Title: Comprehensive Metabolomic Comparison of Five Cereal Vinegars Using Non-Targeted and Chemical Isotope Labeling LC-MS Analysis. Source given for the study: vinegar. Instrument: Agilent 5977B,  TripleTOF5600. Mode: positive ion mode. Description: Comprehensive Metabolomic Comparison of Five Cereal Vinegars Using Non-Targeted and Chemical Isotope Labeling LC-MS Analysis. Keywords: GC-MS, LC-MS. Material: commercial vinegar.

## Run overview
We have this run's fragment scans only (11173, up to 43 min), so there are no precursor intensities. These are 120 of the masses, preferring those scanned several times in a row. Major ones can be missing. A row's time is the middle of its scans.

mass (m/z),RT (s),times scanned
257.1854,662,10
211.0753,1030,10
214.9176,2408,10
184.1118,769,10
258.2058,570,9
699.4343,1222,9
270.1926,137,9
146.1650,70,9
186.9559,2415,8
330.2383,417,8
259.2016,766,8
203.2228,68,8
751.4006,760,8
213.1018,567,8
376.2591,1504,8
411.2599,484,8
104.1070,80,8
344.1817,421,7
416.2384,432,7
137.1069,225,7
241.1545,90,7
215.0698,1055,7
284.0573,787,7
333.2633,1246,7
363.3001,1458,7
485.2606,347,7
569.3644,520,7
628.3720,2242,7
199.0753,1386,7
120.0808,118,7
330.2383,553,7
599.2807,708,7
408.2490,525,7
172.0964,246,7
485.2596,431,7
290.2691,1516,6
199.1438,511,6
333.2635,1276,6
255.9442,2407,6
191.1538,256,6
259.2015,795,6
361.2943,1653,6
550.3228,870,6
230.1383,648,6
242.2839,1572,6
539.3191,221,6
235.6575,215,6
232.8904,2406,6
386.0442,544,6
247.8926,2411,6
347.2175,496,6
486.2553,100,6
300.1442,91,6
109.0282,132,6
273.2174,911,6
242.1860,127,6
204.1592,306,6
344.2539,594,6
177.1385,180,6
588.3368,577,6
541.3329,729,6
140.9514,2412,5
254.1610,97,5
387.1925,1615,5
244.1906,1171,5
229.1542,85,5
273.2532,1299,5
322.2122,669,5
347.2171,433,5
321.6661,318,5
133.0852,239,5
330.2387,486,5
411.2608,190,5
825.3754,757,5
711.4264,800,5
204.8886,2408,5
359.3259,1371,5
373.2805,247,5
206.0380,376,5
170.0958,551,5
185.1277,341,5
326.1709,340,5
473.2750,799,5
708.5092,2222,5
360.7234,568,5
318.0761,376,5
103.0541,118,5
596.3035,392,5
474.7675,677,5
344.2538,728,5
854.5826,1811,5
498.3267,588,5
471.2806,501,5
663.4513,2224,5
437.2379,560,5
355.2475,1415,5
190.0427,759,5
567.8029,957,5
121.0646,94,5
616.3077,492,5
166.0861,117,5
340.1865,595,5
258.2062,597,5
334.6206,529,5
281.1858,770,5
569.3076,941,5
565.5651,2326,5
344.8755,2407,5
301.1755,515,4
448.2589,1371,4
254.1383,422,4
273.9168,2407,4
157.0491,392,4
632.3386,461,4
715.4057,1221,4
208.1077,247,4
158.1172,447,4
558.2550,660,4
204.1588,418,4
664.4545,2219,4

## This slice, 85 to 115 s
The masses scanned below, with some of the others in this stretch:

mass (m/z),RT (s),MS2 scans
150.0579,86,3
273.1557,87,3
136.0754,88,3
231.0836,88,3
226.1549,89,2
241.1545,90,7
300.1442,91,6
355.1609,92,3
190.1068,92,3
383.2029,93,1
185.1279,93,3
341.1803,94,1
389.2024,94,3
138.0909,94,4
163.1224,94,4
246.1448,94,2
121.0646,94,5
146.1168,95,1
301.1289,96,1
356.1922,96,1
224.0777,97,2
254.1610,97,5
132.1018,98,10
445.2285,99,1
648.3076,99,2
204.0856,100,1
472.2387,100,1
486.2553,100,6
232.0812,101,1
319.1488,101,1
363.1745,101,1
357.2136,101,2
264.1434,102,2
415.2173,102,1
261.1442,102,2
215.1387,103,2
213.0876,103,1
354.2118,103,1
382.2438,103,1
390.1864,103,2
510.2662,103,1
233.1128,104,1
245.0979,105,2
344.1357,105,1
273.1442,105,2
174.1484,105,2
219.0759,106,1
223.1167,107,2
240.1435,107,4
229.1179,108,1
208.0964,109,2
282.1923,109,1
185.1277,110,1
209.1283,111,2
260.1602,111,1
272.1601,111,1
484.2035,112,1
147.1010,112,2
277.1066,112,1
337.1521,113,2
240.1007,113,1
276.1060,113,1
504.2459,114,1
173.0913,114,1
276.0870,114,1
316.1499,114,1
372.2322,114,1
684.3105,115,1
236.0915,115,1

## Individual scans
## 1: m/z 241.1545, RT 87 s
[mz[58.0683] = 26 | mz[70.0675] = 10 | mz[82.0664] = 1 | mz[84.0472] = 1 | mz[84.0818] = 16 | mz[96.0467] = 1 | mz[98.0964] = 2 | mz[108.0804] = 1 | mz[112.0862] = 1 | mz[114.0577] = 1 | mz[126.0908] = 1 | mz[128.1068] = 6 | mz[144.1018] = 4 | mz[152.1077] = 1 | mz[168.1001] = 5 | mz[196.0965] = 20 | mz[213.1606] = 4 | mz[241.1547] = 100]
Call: The ion is C12H21N2O3+. Class: Carboxylic acids and derivatives.
Assigned peaks:
  82.0664 C5H8N+
  84.0818 C5H10N+
  98.0964 C6H12N+
  126.0908 C7H12NO+
  128.1068 C7H14NO+
  144.1018 C7H14NO2+ loss of C5H7NO
  152.1077 C9H14NO+ loss of C3H7NO2
  196.0965 C10H14NO3+ loss of C2H7N
  213.1606 C11H21N2O2+ loss of CO
  241.1547 C12H21N2O3+ (precursor)

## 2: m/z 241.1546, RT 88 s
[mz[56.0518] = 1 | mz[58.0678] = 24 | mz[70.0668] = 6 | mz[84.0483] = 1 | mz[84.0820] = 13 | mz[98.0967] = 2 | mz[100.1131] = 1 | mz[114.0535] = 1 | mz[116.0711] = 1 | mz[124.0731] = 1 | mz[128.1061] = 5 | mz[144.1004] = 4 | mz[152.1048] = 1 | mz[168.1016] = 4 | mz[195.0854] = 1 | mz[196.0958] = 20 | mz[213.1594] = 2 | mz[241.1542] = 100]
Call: The ion is C12H21N2O3+.
Assigned peaks:
  84.0820 C5H10N+
  98.0967 C6H12N+
  116.0711 C5H10NO2+
  128.1061 C7H14NO+
  168.1016 C9H14NO2+ loss of C3H7NO
  196.0958 C10H14NO3+ loss of C2H7N
  213.1594 C11H21N2O2+ loss of CO
  241.1542 C12H21N2O3+ (precursor)

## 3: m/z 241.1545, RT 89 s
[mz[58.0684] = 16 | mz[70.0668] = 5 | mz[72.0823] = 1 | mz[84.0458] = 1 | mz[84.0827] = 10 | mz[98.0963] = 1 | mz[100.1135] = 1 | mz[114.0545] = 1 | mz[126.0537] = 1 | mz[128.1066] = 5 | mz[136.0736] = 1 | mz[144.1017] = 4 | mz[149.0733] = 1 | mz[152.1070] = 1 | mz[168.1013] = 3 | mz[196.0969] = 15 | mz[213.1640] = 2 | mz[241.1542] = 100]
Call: Best ion formula, uncertain: C12H21N2O3+. The call may need more than this one scan.

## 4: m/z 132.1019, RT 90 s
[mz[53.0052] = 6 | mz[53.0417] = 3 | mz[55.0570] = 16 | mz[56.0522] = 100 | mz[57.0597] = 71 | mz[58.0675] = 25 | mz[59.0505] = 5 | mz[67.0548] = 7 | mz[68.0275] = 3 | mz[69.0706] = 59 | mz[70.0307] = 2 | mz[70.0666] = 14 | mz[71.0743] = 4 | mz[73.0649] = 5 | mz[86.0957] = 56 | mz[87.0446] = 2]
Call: Best ion formula, uncertain: C6H14NO2+. The call may need more than this one scan. Some main peaks are unassigned, so the spectrum may be mixed.

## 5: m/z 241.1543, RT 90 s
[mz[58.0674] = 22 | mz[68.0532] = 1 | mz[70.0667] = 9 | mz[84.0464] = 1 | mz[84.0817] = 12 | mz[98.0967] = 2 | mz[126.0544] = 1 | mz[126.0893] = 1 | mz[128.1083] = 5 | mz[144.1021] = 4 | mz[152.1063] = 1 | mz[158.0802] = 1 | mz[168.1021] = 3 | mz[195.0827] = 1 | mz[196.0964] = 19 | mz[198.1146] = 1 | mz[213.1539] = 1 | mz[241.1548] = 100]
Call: The ion is C12H21N2O3+. Class: Carboxylic acids and derivatives.
Assigned peaks:
  84.0817 C5H10N+
  98.0967 C6H12N+
  126.0544 C6H8NO2+
  128.1083 C7H14NO+
  144.1021 C7H14NO2+ loss of C5H7NO
  152.1063 C9H14NO+ loss of C3H7NO2
  158.0802 C7H12NO3+ loss of C5H9N
  168.1021 C9H14NO2+ loss of C3H7NO
  196.0964 C10H14NO3+ loss of C2H7N
  241.1548 C12H21N2O3+ (precursor)

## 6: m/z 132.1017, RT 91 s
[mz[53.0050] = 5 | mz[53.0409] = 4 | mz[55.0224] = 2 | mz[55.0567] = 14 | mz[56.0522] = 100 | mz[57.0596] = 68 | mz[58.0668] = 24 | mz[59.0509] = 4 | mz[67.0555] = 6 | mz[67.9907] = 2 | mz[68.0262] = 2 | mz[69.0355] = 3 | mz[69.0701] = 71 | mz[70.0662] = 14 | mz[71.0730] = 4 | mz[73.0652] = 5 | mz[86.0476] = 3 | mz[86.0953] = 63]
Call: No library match. No formula scored well. Fragments with one fitting formula: 70.0662 C4H8N+, 69.0701 C5H9+.

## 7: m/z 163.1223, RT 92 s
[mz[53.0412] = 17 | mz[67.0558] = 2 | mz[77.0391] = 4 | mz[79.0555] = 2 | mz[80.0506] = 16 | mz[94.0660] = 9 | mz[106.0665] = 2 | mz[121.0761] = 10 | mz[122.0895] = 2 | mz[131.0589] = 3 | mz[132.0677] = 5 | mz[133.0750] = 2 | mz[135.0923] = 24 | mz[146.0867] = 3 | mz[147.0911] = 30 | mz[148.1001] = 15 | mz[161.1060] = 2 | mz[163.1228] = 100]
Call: C10H15N2+; most likely C10H14N2 as [M+H]+. No structure assigned.
Assigned peaks:
  77.0391 C6H5+ loss of C4H10N2
  80.0506 C5H6N+ loss of C5H9N
  94.0660 C6H8N+ loss of C4H7N
  121.0761 C7H9N2+ loss of C3H6
  133.0750 C8H9N2+ loss of C2H6
  135.0923 C8H11N2+ loss of C2H4
  147.0911 C9H11N2+ loss of CH4
  148.1001 C9H12N2+•
  163.1228 C10H15N2+ (precursor)

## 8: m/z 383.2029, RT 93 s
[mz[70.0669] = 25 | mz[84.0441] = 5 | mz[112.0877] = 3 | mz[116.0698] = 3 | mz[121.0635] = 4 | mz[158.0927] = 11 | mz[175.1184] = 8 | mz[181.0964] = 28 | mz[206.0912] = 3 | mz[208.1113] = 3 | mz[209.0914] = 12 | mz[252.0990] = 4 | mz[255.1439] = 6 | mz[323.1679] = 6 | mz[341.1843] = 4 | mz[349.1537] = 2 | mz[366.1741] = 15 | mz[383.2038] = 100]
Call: C16H27N6O5+; most likely C16H26N6O5 as [M+H]+. No structure assigned. Class: Polypeptides.
Possible structures for C16H26N6O5 [M+H]+ (probability):
  PyroGlu-Pro-Arg, NC(N)=NCCCC(NC(=O)C1CCCN1C(=O)C1CCC(=O)N1)C(=O)O, p=0.47
  other, p=0.53
Assigned peaks:
  84.0441 C4H6NO+
  112.0877 C5H10N3+
  121.0635 C6H7N3+•
  158.0927 C6H12N3O2+
  175.1184 C6H15N4O2+
  209.0914 C10H13N2O3+
  252.0990 C11H14N3O4+
  255.1439 C11H19N4O3+
  341.1843 C15H25N4O5+ loss of CH2N2
  383.2038 C16H27N6O5+ (precursor)

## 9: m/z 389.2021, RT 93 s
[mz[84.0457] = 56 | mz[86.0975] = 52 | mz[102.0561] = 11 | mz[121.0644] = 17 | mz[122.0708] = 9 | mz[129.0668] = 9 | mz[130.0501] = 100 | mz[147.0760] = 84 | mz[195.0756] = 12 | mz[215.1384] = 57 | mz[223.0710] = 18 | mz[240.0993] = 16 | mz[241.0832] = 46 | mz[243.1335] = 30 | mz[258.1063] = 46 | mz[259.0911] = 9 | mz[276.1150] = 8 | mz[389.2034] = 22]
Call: C16H29N4O7+; most likely C16H28N4O7 as [M+H]+. No structure assigned.
Possible structures for C16H28N4O7 [M+H]+ (probability):
  Glu-Gln-Leu, CC(C)CC(NC(=O)C(CCC(N)=O)NC(=O)C(N)CCC(=O)O)C(=O)O, p=0.05
  Leu-Glu-Gln, CC(C)CC(N)C(=O)NC(CCC(=O)O)C(=O)NC(CCC(N)=O)C(=O)O, p=0.05
  other, p=0.90
Assigned peaks:
  84.0457 C4H6NO+
  86.0975 C5H12N+
  102.0561 C4H8NO2+
  121.0644 C8H9O+
  122.0708 C6H8N3+
  129.0668 C5H9N2O2+
  130.0501 C5H8NO3+
  147.0760 C5H11N2O3+
  195.0756 C9H11N2O3+
  215.1384 C10H19N2O3+
  241.0832 C10H13N2O5+
  243.1335 C11H19N2O4+
  259.0911 C10H15N2O6+
  389.2034 C16H29N4O7+ (precursor)

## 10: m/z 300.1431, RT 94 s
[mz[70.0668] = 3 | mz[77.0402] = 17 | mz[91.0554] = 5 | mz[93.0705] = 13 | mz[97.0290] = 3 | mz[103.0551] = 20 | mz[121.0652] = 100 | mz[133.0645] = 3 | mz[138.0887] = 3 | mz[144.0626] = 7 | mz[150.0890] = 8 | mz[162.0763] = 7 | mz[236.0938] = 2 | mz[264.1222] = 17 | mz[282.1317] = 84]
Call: C14H22NO6+; most likely C14H21NO6 as [M+H]+. No structure assigned.
Possible structures for C14H21NO6 [M+H]+ (probability):
  Oc1ccc(CCNCC2(O)OCC(O)C(O)C2O)cc1 (in silico), p=0.06
  OCC1OC(O)(CNCCc2ccc(O)cc2)C(O)C1O (in silico), p=0.05
  other, p=0.89
Assigned peaks:
  91.0554 C7H7+
  93.0705 C7H9+
  103.0551 C8H7+
  121.0652 C8H9O+
  162.0763 C6H12NO4+
  264.1222 C14H18NO4+ loss of 2 H2O

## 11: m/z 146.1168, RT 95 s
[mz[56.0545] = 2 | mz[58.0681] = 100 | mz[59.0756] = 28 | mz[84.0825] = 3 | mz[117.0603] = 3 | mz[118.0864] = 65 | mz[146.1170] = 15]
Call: The ion is C7H16NO2+. Some main peaks are unassigned, so the spectrum may be mixed.

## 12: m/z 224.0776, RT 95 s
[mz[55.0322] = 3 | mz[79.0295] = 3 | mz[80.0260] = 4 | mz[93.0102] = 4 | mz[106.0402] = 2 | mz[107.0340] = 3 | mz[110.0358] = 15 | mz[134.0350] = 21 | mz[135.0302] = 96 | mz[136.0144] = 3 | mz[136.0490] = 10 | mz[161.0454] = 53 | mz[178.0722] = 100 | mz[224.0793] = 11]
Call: C8H10N5O3+; most likely C8H9N5O3 as [M+H]+. No structure assigned.
Possible structures for C8H9N5O3 [M+H]+ (probability):
  2-[(6-oxo-1,7-dihydropurin-2-yl)amino]propanoic acid, CC(Nc1nc2nc[nH]c2c(=O)[nH]1)C(=O)O, p=0.34
  CC1(O)Nc2nc3nc[nH]c3c(=O)n2C1O, p=0.04
  other, p=0.62
Assigned peaks:
  110.0358 C4H4N3O+
  134.0350 C6H4N3O+ loss of C2H6N2O2
  135.0302 C5H3N4O+ loss of C3H7NO2
  161.0454 C7H5N4O+ loss of CH5NO2
  178.0722 C7H8N5O+ loss of CH2O2
  224.0793 C8H10N5O3+ (precursor)

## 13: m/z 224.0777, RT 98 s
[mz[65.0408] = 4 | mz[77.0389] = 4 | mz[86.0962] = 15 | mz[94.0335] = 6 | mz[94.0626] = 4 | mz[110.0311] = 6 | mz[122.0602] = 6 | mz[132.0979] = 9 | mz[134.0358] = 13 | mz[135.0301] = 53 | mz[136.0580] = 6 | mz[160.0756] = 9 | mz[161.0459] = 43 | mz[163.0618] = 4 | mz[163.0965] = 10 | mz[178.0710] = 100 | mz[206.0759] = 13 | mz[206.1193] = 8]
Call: Best ion formula, uncertain: C8H10N5O3+. The call may need more than this one scan.

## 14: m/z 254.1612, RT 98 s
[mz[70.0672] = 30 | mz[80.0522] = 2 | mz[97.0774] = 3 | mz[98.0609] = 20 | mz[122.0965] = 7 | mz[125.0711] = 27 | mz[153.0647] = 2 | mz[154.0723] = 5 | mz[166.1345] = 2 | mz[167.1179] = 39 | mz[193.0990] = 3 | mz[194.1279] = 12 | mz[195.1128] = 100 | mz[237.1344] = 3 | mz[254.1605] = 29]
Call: [M+H]+ of C11H19N5O2; a weak lead is Verpacamide A, NC(N)=NCCCC1NC(=O)C2CCCN2C1=O or something close to it. Class: Carboxylic acids and derivatives.
Assigned peaks:
  98.0609 C5H8NO+
  122.0965 C8H12N+
  125.0711 C6H9N2O+
  154.0723 C5H8N5O+
  167.1179 C9H15N2O+ loss of C2H5N3O
  194.1279 C10H16N3O+ loss of CH4N2O
  195.1128 C10H15N2O2+ loss of CH5N3
  254.1605 C11H20N5O2+ (precursor)

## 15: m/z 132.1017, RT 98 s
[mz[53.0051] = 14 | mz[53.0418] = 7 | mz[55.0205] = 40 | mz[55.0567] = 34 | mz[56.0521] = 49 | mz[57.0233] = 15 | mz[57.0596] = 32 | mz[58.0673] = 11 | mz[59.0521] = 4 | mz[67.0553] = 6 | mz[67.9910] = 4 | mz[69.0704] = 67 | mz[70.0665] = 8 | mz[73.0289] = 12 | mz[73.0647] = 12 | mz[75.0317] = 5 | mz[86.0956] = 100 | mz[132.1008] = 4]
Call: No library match. No formula scored well. Mass differences fit CH2O2 to 86.0956, C3H9N to 73.0289. Fragments with one fitting formula: 86.0956 C5H12N+, 73.0289 C3H5O2+, 69.0704 C5H9+.

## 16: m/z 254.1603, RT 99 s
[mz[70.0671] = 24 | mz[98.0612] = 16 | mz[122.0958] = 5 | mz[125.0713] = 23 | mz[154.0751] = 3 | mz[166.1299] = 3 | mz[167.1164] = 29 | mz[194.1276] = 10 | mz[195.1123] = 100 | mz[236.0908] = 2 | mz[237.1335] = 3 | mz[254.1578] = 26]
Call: The ion is C11H20N5O2+. Class: Carboxylic acids and derivatives.
Assigned peaks:
  98.0612 C5H8NO+
  122.0958 C8H12N+
  125.0713 C6H9N2O+
  167.1164 C7H13N5+•
  194.1276 C10H16N3O+ loss of CH4N2O
  195.1123 C10H15N2O2+ loss of CH5N3

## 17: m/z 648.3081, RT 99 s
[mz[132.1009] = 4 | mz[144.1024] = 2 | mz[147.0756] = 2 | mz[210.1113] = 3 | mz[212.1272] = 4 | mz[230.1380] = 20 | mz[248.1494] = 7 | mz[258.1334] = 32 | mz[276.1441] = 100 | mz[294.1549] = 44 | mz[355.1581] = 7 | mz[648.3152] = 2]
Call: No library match. Candidate ion formulas, none certain: C26H50NO17+, score 0.37.

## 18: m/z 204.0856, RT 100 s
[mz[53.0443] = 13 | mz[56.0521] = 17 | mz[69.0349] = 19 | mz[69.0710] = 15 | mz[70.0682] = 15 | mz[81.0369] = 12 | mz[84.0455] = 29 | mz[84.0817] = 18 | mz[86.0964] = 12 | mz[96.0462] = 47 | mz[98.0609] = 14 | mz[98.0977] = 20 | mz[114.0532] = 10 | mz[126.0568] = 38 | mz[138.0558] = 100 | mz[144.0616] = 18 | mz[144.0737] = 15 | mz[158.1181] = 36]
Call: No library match. No formula scored well. Fragments with one fitting formula: 98.0609 C5H8NO+, 86.0964 C5H12N+, 84.0817 C5H10N+.

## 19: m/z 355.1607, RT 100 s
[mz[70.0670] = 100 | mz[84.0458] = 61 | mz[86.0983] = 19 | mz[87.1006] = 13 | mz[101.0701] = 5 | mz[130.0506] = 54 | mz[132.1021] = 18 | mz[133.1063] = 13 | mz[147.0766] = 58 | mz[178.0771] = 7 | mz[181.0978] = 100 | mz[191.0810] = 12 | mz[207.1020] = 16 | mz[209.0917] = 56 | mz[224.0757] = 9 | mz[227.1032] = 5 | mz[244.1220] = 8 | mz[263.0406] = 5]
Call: C15H23N4O6+; most likely C15H22N4O6 as [M+H]+. No structure assigned.
Possible structures (probability):
  Glu-Pro-Gln, NC(=O)CCC(NC(=O)C1CCCN1C(=O)C(N)CCC(=O)O)C(=O)O as [M+H-H2O]+, p=0.19
  NC(=O)CCC(NC(=O)C1CCCN1C(=O)C1CCC(=O)N1)C(=O)O as [M+H]+ (in silico), p=0.15
  other, p=0.66
Assigned peaks:
  101.0701 C4H9N2O+
  130.0506 C5H8NO3+
  132.1021 C6H14NO2+
  147.0766 C5H11N2O3+
  181.0978 C9H13N2O2+
  191.0810 C10H11N2O2+
  207.1020 C12H15O3+
  209.0917 C10H13N2O3+
  227.1032 C10H15N2O4+

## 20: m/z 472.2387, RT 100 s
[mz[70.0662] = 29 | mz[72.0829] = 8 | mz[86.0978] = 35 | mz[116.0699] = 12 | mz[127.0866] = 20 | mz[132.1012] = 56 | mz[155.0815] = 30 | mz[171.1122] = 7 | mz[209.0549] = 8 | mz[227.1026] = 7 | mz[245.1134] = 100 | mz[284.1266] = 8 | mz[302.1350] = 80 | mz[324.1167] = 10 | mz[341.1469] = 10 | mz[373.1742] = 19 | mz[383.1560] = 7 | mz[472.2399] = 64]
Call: C20H34N5O8+; most likely C20H33N5O8 as [M+H]+. No structure assigned.
Assigned peaks:
  70.0662 C4H8N+
  116.0699 C5H10NO2+
  127.0866 C6H11N2O+
  132.1012 C6H14NO2+
  155.0815 C7H11N2O2+
  171.1122 C8H15N2O2+
  209.0549 C9H9N2O4+
  227.1026 C10H15N2O4+
  245.1134 C10H17N2O5+
  284.1266 C17H18NO3+
  302.1350 C12H20N3O6+
  324.1167 C9H18N5O8+
  341.1469 C14H21N4O6+
  373.1742 C15H25N4O7+ loss of C5H9NO
  383.1560 C16H23N4O7+ loss of C4H11NO
  472.2399 C20H34N5O8+ (precursor)

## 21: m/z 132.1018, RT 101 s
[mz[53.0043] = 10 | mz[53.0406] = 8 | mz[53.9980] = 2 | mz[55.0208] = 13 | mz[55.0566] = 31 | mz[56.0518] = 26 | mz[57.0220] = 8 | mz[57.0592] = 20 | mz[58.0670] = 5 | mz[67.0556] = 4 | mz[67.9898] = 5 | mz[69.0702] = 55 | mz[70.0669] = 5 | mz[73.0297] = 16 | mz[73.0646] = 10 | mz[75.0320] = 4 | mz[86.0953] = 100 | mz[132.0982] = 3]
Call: Best ion formula, uncertain: C6H14NO2+. The call may need more than this one scan.

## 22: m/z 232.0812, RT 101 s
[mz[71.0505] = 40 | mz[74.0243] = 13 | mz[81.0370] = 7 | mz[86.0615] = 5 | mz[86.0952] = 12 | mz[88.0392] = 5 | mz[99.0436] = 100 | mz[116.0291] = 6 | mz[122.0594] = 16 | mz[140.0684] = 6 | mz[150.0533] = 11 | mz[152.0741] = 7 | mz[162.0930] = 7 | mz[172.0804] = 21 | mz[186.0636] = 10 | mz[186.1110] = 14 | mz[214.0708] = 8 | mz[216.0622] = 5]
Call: Best ion formula, uncertain: C9H14NO6+.
Assigned peaks:
  74.0243 C2H4NO2+
  88.0392 C3H6NO2+
  99.0436 C5H7O2+
  122.0594 C7H8NO+
  214.0708 C9H12NO5+ loss of H2O

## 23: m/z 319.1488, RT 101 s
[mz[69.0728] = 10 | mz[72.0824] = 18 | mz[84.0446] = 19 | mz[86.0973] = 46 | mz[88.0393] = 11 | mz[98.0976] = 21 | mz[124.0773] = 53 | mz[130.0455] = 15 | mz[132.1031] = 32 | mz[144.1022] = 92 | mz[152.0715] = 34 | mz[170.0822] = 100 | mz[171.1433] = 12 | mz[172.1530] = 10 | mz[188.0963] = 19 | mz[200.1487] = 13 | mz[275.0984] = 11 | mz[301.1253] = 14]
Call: Best ion formula, uncertain: C13H23N2O7+.
Assigned peaks:
  84.0446 C4H6NO+
  86.0973 C5H12N+
  88.0393 C3H6NO2+
  98.0976 C6H12N+
  132.1031 C6H14NO2+
  144.1022 C7H14NO2+
  152.0715 C8H10NO2+
  170.0822 C8H12NO3+
  275.0984 C11H17NO7+•

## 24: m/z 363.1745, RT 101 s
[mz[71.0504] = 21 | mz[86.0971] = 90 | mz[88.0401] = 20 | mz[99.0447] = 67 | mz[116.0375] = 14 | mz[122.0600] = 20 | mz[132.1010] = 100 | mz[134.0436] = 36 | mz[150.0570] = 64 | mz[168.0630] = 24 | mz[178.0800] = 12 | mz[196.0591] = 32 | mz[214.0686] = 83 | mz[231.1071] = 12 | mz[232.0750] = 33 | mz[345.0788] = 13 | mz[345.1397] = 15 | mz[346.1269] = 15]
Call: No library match. No formula scored well. Fragments with one fitting formula: 99.0447 C5H7O2+, 88.0401 C3H6NO2+, 86.0971 C5H12N+.

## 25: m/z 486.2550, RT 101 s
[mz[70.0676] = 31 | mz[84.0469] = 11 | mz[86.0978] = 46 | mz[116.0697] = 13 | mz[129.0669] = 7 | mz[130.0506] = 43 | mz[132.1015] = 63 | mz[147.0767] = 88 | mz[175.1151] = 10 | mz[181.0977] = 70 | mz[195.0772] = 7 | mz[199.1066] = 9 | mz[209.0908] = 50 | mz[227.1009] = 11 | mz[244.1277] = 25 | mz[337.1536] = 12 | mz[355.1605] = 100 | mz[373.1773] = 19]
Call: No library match. No formula scored well. Fragments with one fitting formula: 130.0506 C5H8NO3+, 116.0697 C5H10NO2+.

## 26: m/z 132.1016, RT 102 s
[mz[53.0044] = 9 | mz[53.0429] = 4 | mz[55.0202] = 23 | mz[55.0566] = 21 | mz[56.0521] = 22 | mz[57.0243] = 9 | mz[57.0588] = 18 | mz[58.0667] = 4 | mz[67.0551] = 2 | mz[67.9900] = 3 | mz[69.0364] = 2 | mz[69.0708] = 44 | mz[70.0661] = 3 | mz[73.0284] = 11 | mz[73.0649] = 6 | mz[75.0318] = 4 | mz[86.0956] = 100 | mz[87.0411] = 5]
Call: Best ion formula, uncertain: C6H14NO2+. The call may need more than this one scan.
Possible structures for C6H13NO2 [M+H]+ (probability):
  Isoleucine, CCC(C)C(N)C(=O)O, p=0.40
  other, p=0.60
Assigned peaks:
  69.0708 C5H9+ loss of CH5NO2
  73.0284 C3H5O2+ loss of C3H9N
  73.0649 C4H9O+ loss of C2H5NO
  86.0956 C5H12N+ loss of CH2O2

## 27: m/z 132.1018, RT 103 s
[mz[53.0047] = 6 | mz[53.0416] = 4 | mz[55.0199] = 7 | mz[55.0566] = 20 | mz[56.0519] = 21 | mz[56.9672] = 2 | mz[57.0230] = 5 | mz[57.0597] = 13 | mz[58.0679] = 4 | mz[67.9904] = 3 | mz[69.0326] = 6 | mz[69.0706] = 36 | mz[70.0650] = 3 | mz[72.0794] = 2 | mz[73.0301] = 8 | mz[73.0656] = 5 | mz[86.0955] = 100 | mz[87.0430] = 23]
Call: Best ion formula, uncertain: C6H14NO2+. The call may need more than this one scan.
Possible structures for C6H13NO2 [M+H]+ (probability):
  Isoleucine, CCC(C)C(N)C(=O)O, p=0.40
  other, p=0.60
Assigned peaks:
  69.0326 C4H5O+
  69.0706 C5H9+ loss of CH5NO2
  73.0656 C4H9O+ loss of C2H5NO
  86.0955 C5H12N+ loss of CH2O2
  87.0430 C4H7O2+ loss of C2H7N

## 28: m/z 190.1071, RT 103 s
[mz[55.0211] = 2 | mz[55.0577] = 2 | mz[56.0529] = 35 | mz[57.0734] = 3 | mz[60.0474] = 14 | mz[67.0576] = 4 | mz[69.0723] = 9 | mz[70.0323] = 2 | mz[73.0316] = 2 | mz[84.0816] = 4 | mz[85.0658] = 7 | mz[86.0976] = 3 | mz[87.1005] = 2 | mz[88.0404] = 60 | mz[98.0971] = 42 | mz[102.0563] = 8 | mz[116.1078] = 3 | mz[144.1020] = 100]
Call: The ion is C8H16NO4+.
Assigned peaks:
  84.0816 C5H10N+
  85.0658 C5H9O+
  88.0404 C3H6NO2+
  98.0971 C6H12N+ loss of C2H4O4
  144.1020 C7H14NO2+ loss of CH2O2

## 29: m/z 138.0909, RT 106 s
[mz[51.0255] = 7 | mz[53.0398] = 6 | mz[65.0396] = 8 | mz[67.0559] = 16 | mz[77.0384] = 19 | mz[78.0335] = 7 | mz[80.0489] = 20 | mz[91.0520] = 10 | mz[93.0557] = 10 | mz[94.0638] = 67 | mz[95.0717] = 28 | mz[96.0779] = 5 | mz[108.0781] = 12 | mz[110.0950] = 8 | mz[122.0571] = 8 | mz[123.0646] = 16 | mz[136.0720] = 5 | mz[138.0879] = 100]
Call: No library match. No formula scored well. Fragments with one fitting formula: 78.0335 C5H4N+, 77.0384 C6H5+, 65.0396 C5H5+, 53.0398 C4H5+.

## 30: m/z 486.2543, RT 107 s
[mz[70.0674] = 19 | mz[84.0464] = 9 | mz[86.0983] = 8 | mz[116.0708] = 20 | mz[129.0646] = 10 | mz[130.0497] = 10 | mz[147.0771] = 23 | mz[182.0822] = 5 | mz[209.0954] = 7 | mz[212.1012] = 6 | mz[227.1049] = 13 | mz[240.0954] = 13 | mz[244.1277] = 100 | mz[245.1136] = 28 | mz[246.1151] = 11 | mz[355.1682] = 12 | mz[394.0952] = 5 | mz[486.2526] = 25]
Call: C21H36N5O8+; most likely C21H35N5O8 as [M+H]+. No structure assigned.
Assigned peaks:
  116.0708 C5H10NO2+
  130.0497 C5H8NO3+
  147.0771 C5H11N2O3+
  182.0822 C9H12NO3+
  209.0954 C15H13O+
  227.1049 C13H13N3O+•
  244.1277 C10H18N3O4+
  245.1136 C10H17N2O5+
  355.1682 C20H23N2O4+
  486.2526 C21H36N5O8+ (precursor)

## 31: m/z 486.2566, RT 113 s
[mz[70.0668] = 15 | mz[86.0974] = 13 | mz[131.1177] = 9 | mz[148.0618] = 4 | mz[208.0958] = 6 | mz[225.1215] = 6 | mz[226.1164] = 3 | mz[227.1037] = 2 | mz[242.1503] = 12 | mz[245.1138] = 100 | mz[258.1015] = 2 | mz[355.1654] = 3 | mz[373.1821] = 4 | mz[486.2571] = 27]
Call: C21H36N5O8+; most likely C21H35N5O8 as [M+H]+. No structure assigned.
Possible structures for C21H35N5O8 [M+H]+ (probability):
  CC(C)CC(N)C(=O)NC(CCC(N)=O)C(=O)N1CCCC1C(=O)NC(CCC(=O)O)C(=O)O (in silico), p=0.08
  CCC(C)C(N)C(=O)NC(CCC(N)=O)C(=O)N1CCCC1C(=O)NC(CCC(=O)O)C(=O)O (in silico), p=0.04
  other, p=0.88
Assigned peaks:
  86.0974 C5H12N+
  131.1177 C6H15N2O+
  242.1503 C11H20N3O3+
  245.1138 C10H17N2O5+
  486.2571 C21H36N5O8+ (precursor)

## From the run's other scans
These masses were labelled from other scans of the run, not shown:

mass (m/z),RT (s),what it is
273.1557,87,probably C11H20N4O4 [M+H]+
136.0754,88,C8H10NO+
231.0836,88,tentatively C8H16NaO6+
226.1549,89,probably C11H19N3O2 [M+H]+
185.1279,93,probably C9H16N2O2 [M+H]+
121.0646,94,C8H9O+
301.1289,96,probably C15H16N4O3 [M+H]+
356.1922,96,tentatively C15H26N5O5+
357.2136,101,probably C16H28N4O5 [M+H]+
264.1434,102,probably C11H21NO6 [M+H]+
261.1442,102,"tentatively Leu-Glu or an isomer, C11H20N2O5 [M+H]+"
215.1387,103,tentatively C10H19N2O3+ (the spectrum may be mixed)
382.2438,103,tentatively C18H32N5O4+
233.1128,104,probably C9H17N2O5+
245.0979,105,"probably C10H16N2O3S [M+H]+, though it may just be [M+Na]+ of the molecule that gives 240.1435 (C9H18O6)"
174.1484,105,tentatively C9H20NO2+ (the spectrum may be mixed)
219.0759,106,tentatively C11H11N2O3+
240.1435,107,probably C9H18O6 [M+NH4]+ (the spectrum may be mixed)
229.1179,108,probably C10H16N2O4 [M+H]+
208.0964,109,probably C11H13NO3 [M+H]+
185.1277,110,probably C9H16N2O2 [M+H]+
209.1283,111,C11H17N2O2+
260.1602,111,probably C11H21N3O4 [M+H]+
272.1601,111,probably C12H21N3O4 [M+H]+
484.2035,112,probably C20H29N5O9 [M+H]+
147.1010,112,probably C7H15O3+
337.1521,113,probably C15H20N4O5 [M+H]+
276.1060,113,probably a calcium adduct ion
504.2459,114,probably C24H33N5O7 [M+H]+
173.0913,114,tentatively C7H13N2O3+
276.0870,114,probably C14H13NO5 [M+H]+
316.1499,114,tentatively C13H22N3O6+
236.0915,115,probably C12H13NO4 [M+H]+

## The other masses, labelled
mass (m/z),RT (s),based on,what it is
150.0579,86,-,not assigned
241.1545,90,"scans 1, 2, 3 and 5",C12H21N2O3+
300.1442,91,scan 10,probably C14H21NO6 [M+H]+
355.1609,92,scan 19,probably C15H22N4O6 [M+H]+
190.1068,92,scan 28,C8H16NO4+
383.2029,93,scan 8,probably C16H26N6O5 [M+H]+
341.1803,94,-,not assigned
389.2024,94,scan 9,probably C16H28N4O7 [M+H]+
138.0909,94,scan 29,not assigned
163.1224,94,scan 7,probably C10H14N2 [M+H]+
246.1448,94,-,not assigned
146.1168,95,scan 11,probably C7H16NO2+ (the spectrum may be mixed)
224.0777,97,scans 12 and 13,probably C8H9N5O3 [M+H]+
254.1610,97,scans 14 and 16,"tentatively Verpacamide A or an isomer, C11H19N5O2 [M+H]+"
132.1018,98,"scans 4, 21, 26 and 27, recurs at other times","tentatively C6H14NO2+ (the spectrum may be mixed) (perhaps background, or a peak's tail)"
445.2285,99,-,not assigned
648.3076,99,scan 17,not assigned
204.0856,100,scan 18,not assigned
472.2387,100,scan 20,probably C20H33N5O8 [M+H]+
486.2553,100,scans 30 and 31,probably C21H35N5O8 [M+H]+
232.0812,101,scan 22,tentatively C9H14NO6+
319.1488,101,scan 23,tentatively C13H23N2O7+
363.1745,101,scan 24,not assigned
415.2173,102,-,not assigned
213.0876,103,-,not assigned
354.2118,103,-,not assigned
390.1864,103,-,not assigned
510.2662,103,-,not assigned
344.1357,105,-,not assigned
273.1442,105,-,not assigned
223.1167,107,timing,probably [M+H]+ of the molecule that gives 240.1435 (C9H18O6)
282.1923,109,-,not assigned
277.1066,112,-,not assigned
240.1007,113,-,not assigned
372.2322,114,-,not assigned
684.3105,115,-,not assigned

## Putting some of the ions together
- At 107 s, 2 masses probably come from one molecule, C9H18O6: 240.1435 [M+NH4]+ and 223.1167 [M+H]+.